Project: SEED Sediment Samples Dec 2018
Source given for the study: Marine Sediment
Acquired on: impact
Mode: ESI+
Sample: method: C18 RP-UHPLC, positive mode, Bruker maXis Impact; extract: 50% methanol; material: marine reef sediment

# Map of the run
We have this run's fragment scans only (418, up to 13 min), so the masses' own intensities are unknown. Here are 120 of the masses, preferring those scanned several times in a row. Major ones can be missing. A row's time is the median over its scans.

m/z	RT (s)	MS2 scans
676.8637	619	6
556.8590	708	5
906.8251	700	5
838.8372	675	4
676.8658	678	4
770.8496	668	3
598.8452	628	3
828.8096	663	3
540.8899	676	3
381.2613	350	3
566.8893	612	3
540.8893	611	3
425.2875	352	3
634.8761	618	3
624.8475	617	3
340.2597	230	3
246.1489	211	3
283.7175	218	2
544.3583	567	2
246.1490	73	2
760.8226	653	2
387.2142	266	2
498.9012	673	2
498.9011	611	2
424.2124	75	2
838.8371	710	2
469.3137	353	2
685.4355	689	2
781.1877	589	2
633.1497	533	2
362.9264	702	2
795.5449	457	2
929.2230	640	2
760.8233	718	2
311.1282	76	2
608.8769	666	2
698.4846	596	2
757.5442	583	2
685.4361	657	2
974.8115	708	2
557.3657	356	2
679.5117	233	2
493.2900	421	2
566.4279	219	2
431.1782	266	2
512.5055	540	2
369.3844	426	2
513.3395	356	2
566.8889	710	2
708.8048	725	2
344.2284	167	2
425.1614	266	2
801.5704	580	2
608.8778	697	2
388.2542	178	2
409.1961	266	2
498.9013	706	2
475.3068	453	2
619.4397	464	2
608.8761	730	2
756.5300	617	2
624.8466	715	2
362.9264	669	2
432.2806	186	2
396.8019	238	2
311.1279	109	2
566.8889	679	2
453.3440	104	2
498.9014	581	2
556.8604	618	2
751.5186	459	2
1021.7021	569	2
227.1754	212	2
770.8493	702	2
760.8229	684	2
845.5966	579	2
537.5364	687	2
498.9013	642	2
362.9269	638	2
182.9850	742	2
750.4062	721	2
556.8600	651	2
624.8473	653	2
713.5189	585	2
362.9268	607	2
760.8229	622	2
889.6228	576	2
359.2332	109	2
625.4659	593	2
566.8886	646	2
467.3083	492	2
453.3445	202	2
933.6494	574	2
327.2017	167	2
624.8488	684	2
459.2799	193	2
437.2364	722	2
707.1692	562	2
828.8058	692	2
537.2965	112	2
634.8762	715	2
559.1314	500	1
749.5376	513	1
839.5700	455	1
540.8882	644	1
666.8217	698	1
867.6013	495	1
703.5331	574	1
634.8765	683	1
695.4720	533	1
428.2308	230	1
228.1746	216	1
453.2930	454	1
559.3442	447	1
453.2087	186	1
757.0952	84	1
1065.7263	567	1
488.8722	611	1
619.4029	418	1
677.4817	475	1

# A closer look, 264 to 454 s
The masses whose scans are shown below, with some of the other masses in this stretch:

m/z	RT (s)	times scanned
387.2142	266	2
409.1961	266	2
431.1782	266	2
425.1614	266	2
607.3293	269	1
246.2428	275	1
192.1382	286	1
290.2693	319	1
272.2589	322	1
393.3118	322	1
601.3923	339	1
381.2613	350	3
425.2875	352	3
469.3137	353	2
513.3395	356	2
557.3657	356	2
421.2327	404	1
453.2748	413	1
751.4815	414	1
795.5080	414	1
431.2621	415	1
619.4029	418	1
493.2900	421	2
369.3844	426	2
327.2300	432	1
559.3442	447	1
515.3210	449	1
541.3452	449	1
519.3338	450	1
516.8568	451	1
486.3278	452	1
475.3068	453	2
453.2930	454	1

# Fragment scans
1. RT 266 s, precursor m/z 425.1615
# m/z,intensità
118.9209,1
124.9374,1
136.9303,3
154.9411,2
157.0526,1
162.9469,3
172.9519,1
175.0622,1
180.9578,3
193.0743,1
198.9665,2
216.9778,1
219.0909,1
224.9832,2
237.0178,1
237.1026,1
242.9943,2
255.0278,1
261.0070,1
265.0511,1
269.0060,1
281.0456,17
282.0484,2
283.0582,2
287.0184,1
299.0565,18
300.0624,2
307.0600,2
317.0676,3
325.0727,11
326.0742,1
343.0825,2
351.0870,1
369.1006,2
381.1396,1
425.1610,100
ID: Likely metal adduct ion. (p = 0.51)

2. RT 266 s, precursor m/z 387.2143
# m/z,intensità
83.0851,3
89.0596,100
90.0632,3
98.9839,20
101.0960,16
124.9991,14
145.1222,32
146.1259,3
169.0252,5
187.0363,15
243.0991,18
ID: [M+H]+ of C16H35O8P, probably bis[2-(2-butoxyethoxy)ethyl] hydrogen phosphate, CCCCOCCOCCOP(=O)(O)OCCOCCOCCCC. (p = 0.70). Class: Organic phosphoric acids and derivatives.
Structure candidates for C16H35O8P [M+H]+, most likely first: bis[2-(2-butoxyethoxy)ethyl] hydrogen phosphate, CCCCOCCOCCOP(=O)(O)OCCOCCOCCCC (70%) | not listed (30%)
Fragment ions: 243.0991: C8H20O6P+ (piece *OP(=O)(O)OCCOCCOCCCC) | 187.0363: C4H12O6P+ | 169.0252: C4H10O5P+ | 145.1222: C8H17O2+ (piece *CCOCCOCCCC) | 124.9991: C2H6O4P+ | 101.0960: C6H13O+ (piece *CCOCCCC) | 98.9839: H4O4P+ | 89.0596: C4H9O2+

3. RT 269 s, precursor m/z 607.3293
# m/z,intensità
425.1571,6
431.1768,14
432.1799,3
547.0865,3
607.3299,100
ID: [M+Na]+ of C27H52O13; best candidate, uncertain: C#CCOCCOCCOCCOCCOCCOCCOCCOCCOCCOCCOCCOCCO. A better scan would help confirm this. (p = 0.60).
Structure candidates for C27H52O13 [M+Na]+, most likely first: C#CCOCCOCCOCCOCCOCCOCCOCCOCCOCCOCCOCCOCCO (60%) | not listed (40%)
Fragment ions: 607.3299: precursor | 431.1768: C16H31O13+

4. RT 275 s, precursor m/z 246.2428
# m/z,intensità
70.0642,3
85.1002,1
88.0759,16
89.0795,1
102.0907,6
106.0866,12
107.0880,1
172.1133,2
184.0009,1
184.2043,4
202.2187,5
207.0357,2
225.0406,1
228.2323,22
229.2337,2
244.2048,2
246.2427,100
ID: Composition C14H32NO2+; not identified further. A better scan would help confirm this. (p = 0.98).
Fragment ions: 246.2427: precursor | 228.2323: C14H30NO+ (loss of H2O) | 85.1002: C6H13+

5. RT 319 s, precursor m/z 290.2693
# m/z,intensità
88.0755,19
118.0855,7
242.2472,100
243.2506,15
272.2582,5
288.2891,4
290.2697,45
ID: Tentative composition C16H36NO3+. (p = 0.50).
Structure candidates for C16H36NO3 [M]+, most likely first: dodecyl-hydroxy-bis(2-hydroxyethyl)azanium, CCCCCCCCCCCC[N+](O)(CCO)CCO (43%) | not listed (57%)
Fragment ions: 290.2697: precursor | 272.2582: C16H34NO2+ (loss of H2O) | 242.2472: C15H32NO+ (loss of CH4O2) | 118.0855: C5H12NO2+ | 88.0755: C4H10NO+

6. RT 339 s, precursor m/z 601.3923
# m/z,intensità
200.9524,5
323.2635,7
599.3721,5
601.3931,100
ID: Tentative composition C38H54N2O2P+. A better scan would help confirm this.

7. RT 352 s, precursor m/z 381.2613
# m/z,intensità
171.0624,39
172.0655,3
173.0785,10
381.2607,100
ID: Tentative composition C20H38NaO5+. (p = 0.67).
Fragment ions: 381.2607: precursor | 173.0785: C6H14NaO4+ | 171.0624: C6H12NaO4+

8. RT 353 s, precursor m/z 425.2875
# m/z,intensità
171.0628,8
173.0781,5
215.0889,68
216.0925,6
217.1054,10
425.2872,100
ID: C22H42NaO6+; most likely C22H42O6 as [M+Na]+. No structure assigned. (p = 0.76).
Fragment ions: 425.2872: precursor | 215.0889: C8H16NaO5+ | 173.0781: C6H14NaO4+ | 171.0628: C6H12NaO4+

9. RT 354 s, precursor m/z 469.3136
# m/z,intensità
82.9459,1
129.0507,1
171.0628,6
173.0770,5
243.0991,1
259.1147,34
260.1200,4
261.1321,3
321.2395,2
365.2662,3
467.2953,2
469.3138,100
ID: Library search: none. Tentative formulas, best first: C24H46NaO7+ 0.39.

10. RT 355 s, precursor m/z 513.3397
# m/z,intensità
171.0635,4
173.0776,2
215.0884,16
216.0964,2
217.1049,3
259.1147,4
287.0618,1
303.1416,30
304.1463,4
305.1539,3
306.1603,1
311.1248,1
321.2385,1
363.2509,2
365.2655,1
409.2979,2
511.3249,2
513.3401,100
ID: C26H50NaO8+; most likely C26H50O8 as [M+Na]+. No structure assigned. (p = 0.77).
Fragment ions: 513.3401: precursor | 365.2655: C20H38NaO4+ | 363.2509: C20H36NaO4+ | 321.2385: C18H34NaO3+ | 303.1416: C12H24NaO7+ | 259.1147: C10H20NaO6+ | 217.1049: C8H18NaO5+ | 215.0884: C8H16NaO5+ | 173.0776: C6H14NaO4+ | 171.0635: C6H12NaO4+

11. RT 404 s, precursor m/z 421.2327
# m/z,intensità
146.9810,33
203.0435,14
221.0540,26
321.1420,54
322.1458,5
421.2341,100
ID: C18H39NaO7P+; most likely C18H39O7P as [M+Na]+. No structure assigned. (p = 1.00). Class: Organic phosphoric acids and derivatives.
Structure candidates for C18H39O7P [M+Na]+, most likely first: Tri(butoxyethyl)phosphate, CCCCOCCOP(=O)(OCCOCCCC)OCCOCCCC (17%) | not listed (83%)
Fragment ions: 421.2341: precursor | 221.0540: C6H15NaO5P+ | 203.0435: C6H13NaO4P+ | 146.9810: C2H5NaO4P+

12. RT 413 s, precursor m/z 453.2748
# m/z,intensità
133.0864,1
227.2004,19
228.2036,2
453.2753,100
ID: [M+H]+ of C27H36N2O4; best candidate, uncertain: Repaglinide, CCOc1cc(CC(=O)NC(CC(C)C)c2ccccc2N2CCCCC2)ccc1C(=O)O. A better scan would help confirm this. (p = 0.56).
Structure candidates for C27H36N2O4 [M+H]+, most likely first: Repaglinide, CCOc1cc(CC(=O)NC(CC(C)C)c2ccccc2N2CCCCC2)ccc1C(=O)O (56%) | not listed (44%)
Fragment ions: 453.2753: precursor | 227.2004: C14H27O2+

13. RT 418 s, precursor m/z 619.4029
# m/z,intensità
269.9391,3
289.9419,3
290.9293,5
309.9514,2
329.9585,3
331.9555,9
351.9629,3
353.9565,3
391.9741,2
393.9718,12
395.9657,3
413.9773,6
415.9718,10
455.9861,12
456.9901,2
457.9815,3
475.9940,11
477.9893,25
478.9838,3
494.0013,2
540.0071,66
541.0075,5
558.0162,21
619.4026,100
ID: Tentative composition C30H60NaO11+. Some main peaks are unassigned, so the spectrum may be mixed.

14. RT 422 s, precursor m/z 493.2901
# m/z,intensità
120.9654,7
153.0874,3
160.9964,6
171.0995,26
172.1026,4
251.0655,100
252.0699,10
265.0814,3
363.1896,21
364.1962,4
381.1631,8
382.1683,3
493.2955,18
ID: C22H47NaO8P+; most likely C22H47O8P as [M+Na]+. No structure assigned. (p = 0.82).
Fragment ions: 381.1631: C14H31NaO8P+ | 363.1896: C15H33NaO6P+ | 251.0655: C7H17NaO6P+ | 171.0995: C7H16NaO3+ | 160.9964: C3H7NaO4P+

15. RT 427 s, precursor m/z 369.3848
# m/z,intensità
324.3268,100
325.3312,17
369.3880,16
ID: Likely Stearamidopropyl dimethylamine, CCCCCCCCCCCCCCCCCC(=O)NCCCN(C)C or a close isomer (C23H48N2O, [M+H]+). (p = 0.80).
Fragment ions: 324.3268: C21H42NO+ (loss of C2H7N)

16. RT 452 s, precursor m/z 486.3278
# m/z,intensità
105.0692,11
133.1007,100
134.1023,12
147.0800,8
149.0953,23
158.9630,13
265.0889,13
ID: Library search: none. Tentative formulas, best first: C22H48NO10+ 0.60. Top candidate: [M+NH4]+ of C22H44O10. Under C22H48NO10+: assigned ions: 149.0953 C10H13O+, 147.0800 C10H11O+, 133.1007 C10H13+, 105.0692 C8H9+.

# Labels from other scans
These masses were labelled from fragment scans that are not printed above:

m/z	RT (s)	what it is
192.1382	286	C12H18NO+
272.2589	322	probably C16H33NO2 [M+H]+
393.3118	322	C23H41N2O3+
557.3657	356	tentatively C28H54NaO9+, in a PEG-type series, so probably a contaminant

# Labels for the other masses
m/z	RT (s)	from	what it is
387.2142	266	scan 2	likely bis[2-(2-butoxyethoxy)ethyl] hydrogen phosphate, C16H35O8P [M+H]+, usually a lab contaminant
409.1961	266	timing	probably [M+Na]+ of the molecule that gives 387.2142 (C16H35O8P), usually a lab contaminant
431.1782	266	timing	probably [M+2Na-H]+ of the molecule that gives 387.2142 (C16H35O8P), usually a lab contaminant
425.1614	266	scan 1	probably a metal adduct ion
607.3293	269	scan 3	tentatively C#CCOCCOCCOCCOCCOCCOCCOCCOCCOCCOCCOCCOCCO, C27H52O13 [M+Na]+, usually a lab contaminant
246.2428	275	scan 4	probably C14H32NO2+
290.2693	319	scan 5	tentatively C16H36NO3+
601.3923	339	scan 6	tentatively C38H54N2O2P+
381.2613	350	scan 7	tentatively C20H38NaO5+, in a PEG-type series, so probably a contaminant
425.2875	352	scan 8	probably C22H42O6 [M+Na]+, in a PEG-type series, so probably a contaminant
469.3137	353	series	probably an ethoxylated polymer, one of a series with steps of C2H4O
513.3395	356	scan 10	probably C26H50O8 [M+Na]+, in a PEG-type series, so probably a contaminant
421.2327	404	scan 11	probably C18H39O7P [M+Na]+
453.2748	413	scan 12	tentatively Repaglinide, C27H36N2O4 [M+H]+
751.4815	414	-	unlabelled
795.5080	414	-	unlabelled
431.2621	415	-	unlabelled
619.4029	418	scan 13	tentatively C30H60NaO11+ (the spectrum may be mixed)
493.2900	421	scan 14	probably C22H47O8P [M+Na]+
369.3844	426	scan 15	likely Stearamidopropyl dimethylamine or an isomer, C23H48N2O [M+H]+, usually a lab contaminant
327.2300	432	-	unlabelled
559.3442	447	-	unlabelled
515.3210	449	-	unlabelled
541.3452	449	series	probably an ethoxylated polymer, one of a series with steps of C2H4O
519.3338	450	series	probably an ethoxylated polymer, one of a series with steps of C2H4O
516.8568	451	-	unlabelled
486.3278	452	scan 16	unlabelled
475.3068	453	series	probably an ethoxylated polymer, one of a series with steps of C2H4O
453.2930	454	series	probably an ethoxylated polymer, one of a series with steps of C2H4O

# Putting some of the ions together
- At 266 s, 3 masses probably come from one molecule, likely bis[2-(2-butoxyethoxy)ethyl] hydrogen phosphate (C16H35O8P), usually a lab contaminant: 387.2142 [M+H]+, 409.1961 [M+Na]+ and 431.1782 [M+2Na-H]+.